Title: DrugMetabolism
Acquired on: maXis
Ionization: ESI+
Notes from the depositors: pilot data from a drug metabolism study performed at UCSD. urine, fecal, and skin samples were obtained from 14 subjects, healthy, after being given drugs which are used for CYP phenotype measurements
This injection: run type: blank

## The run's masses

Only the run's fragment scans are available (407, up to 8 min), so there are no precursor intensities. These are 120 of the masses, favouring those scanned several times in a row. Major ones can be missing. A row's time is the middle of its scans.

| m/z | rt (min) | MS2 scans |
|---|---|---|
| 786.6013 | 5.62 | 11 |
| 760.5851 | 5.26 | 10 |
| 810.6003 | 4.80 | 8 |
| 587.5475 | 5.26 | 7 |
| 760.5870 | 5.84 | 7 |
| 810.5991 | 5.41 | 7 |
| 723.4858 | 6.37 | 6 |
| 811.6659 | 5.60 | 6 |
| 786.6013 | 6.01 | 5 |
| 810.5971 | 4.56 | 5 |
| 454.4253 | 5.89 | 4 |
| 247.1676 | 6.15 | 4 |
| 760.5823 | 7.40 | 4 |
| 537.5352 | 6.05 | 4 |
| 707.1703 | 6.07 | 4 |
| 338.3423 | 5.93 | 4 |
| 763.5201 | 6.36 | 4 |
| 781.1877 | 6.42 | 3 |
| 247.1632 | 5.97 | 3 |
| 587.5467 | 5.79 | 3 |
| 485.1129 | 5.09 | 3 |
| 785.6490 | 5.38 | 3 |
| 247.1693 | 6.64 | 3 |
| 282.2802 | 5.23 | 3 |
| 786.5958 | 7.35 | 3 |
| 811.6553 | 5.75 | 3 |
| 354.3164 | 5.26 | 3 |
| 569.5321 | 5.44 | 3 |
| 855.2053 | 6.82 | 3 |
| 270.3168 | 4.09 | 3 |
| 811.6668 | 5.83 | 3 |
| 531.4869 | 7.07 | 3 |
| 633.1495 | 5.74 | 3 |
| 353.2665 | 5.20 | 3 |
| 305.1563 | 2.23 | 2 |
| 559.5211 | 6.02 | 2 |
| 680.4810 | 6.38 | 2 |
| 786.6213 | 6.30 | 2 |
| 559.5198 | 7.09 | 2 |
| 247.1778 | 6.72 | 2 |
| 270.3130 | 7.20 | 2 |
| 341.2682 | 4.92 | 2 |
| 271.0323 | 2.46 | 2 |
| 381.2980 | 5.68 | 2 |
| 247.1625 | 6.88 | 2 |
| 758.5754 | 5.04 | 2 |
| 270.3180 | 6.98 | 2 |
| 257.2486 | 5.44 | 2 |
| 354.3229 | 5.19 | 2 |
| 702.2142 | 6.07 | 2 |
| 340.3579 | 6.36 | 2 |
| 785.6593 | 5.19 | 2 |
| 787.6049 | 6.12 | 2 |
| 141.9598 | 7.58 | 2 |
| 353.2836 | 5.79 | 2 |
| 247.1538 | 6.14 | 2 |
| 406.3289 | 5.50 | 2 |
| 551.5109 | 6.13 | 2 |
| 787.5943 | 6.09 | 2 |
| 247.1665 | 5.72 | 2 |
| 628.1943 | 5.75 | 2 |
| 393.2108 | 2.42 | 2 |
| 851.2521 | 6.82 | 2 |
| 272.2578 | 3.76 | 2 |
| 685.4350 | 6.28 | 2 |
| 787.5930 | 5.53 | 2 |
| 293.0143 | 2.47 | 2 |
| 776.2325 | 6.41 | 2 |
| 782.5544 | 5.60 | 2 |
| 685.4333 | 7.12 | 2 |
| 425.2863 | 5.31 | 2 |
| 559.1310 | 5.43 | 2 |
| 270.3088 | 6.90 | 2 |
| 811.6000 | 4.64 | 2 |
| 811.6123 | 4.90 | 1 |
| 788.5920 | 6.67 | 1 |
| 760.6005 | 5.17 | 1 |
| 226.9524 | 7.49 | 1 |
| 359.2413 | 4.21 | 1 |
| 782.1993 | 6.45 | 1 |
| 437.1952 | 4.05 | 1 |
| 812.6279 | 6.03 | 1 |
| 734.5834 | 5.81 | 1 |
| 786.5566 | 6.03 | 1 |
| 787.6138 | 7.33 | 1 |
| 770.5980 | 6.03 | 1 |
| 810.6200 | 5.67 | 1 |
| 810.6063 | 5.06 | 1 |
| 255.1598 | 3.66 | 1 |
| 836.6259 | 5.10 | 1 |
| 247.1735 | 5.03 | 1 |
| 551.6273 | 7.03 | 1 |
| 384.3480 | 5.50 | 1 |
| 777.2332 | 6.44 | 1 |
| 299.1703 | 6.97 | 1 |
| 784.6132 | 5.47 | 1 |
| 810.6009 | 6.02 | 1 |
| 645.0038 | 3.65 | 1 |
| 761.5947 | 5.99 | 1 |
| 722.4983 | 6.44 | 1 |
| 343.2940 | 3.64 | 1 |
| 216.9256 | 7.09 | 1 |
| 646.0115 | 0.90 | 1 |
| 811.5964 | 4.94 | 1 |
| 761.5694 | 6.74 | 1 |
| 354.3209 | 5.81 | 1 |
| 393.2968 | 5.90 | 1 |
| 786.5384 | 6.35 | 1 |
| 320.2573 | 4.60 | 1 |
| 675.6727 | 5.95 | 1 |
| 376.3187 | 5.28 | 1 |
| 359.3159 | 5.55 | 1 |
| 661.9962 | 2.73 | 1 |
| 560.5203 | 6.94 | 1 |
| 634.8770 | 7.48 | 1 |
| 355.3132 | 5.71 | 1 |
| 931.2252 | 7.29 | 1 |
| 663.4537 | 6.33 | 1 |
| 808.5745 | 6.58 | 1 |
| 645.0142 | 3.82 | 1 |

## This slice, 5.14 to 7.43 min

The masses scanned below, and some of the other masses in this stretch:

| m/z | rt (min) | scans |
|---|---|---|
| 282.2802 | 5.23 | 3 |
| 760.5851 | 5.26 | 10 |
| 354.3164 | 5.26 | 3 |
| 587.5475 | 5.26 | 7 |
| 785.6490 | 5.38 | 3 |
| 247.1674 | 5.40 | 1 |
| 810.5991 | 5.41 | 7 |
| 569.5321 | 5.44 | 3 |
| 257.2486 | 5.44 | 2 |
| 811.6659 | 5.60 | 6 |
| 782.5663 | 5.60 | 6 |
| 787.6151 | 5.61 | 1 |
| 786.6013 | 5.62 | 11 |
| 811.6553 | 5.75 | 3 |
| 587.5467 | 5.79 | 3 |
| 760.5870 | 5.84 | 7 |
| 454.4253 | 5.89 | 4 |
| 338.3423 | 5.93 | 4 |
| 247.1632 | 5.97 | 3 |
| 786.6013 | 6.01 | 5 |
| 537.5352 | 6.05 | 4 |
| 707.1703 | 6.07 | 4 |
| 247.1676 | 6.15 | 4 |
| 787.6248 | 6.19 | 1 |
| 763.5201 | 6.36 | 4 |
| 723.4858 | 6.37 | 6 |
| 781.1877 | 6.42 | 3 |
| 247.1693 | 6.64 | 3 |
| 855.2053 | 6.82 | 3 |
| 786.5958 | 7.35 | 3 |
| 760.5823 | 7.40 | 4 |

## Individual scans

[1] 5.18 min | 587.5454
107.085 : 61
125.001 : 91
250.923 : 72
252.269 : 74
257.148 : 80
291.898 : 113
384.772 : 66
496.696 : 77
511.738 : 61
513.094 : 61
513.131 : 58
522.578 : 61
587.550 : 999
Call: Ion formula probably C36H72N2NaO2+. Another ion of the same compound would help confirm this.

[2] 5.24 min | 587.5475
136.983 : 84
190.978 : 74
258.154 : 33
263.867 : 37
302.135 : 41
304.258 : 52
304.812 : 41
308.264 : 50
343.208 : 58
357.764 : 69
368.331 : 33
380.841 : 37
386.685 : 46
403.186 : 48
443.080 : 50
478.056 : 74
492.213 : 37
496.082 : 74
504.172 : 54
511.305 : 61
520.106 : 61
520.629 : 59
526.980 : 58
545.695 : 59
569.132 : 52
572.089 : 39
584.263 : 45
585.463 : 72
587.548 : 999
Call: Ion formula C36H72N2NaO2+; adduct and structure open. Another ion of the same compound would help confirm this.

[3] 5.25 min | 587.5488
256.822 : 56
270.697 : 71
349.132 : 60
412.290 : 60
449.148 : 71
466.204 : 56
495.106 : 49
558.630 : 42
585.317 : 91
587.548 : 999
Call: Ion formula C36H72N2NaO2+; adduct and structure open. Another ion of the same compound would help confirm this.

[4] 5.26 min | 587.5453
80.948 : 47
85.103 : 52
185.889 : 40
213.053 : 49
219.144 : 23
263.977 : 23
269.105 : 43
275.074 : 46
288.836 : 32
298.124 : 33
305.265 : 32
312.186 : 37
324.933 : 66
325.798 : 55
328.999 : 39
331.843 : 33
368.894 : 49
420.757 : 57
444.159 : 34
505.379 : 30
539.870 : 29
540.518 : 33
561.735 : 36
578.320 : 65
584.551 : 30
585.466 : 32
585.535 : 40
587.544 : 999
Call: Ion formula C36H72N2NaO2+; adduct and structure open. Another ion of the same compound would help confirm this.

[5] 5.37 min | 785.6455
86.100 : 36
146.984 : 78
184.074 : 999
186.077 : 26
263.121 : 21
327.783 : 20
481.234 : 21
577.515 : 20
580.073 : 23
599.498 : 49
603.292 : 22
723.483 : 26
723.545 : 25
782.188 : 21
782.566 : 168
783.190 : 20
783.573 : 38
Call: Likely formula C45H89N2O6P ([M+H]+, ion C45H90N2O6P+). A better scan would help confirm this. (p = 0.89)

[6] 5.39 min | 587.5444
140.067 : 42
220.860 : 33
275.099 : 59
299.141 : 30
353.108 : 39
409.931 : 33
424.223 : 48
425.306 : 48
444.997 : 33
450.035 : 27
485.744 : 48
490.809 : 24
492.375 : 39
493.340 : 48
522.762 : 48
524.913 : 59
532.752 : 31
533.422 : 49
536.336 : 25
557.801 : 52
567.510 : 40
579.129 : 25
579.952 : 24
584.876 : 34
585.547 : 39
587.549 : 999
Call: Ion formula C36H72N2NaO2+; adduct and structure open. Another ion of the same compound would help confirm this.

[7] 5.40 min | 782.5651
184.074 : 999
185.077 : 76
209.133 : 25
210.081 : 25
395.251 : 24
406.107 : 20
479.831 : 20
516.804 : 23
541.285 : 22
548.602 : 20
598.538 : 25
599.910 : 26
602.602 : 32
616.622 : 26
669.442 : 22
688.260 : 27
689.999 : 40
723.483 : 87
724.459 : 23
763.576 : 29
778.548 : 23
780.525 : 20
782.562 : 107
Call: Ion formula probably C42H82NNaO8P+. (p = 0.69) Class: Glycerophospholipids.

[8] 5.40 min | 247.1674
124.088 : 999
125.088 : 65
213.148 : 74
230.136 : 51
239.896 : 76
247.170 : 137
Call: Ion formula probably C12H19N6+. A better scan would help confirm this.

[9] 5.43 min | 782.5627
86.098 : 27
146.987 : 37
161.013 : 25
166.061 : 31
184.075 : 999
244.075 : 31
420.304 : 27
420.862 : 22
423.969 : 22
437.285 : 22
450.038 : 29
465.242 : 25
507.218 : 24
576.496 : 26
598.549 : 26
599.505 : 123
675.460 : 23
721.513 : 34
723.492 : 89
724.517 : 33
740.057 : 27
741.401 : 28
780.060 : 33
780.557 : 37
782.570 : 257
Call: Fragments: 723.492 C39H73NaO8P+, 184.075 C12H10NO+. Ion formula probably C42H82NNaO8P+. (p = 0.87) Class: Glycerophospholipids.

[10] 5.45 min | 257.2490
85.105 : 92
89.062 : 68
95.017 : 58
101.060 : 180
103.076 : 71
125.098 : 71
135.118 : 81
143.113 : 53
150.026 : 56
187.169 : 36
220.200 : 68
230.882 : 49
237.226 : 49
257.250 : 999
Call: Fragments with one fitting formula: 103.076 C5H11O2+.

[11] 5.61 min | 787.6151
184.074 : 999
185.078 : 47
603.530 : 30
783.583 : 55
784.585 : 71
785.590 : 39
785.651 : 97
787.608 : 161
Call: Likely the lipid SM 38:4;O3 (C43H81N2O7P, [M+NH4]+). The selected precursor is its M+1 isotope peak. (p = 0.71)

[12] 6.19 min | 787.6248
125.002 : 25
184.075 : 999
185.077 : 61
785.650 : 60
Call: Ion formula probably C44H88N2O7P+. (p = 0.58)

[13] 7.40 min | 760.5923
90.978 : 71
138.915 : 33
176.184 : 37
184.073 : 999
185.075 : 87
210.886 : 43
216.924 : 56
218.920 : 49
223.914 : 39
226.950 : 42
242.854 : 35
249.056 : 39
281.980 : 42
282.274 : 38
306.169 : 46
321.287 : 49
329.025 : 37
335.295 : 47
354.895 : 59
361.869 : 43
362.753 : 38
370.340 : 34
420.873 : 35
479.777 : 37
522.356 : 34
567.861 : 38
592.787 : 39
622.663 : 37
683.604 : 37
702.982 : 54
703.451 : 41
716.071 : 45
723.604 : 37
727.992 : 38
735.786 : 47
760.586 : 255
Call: Likely the lipid PC 34:1 (C42H82NO8P, [M+H]+). A better scan would help confirm this. (p = 0.88)

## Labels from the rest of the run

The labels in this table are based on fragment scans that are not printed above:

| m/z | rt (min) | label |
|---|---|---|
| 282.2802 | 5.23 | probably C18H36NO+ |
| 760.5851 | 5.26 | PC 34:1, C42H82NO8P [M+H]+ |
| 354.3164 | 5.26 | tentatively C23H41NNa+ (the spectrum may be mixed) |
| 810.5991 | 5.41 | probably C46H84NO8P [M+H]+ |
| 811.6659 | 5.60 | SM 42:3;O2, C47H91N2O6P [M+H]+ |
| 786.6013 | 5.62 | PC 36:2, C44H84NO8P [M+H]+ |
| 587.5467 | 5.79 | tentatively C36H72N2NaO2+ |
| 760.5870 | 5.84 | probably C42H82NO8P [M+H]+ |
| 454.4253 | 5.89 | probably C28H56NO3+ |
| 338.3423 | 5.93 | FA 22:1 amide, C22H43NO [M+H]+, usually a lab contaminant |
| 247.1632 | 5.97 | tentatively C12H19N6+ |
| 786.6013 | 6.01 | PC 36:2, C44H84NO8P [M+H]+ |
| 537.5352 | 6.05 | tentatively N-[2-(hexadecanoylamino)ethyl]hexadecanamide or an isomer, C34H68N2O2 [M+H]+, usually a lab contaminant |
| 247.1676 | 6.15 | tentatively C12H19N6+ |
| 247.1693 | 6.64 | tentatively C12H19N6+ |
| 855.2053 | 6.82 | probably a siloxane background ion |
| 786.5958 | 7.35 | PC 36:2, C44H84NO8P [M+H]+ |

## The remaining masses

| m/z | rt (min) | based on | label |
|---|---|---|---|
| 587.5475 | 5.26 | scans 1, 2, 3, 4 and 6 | tentatively C36H72N2NaO2+ |
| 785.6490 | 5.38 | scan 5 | probably C45H89N2O6P [M+H]+ |
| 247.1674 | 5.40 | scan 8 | tentatively C12H19N6+ |
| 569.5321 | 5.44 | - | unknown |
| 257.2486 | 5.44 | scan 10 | unknown |
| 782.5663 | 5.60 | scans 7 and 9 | tentatively C42H82NNaO8P+ |
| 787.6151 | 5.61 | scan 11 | perhaps an isotope peak of C43H85N3O7P+ |
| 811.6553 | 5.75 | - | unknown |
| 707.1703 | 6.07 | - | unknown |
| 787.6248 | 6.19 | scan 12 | tentatively C44H88N2O7P+ |
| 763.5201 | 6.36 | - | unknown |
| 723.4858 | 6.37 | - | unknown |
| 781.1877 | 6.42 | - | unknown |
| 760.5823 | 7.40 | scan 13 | likely PC 34:1, C42H82NO8P [M+H]+ |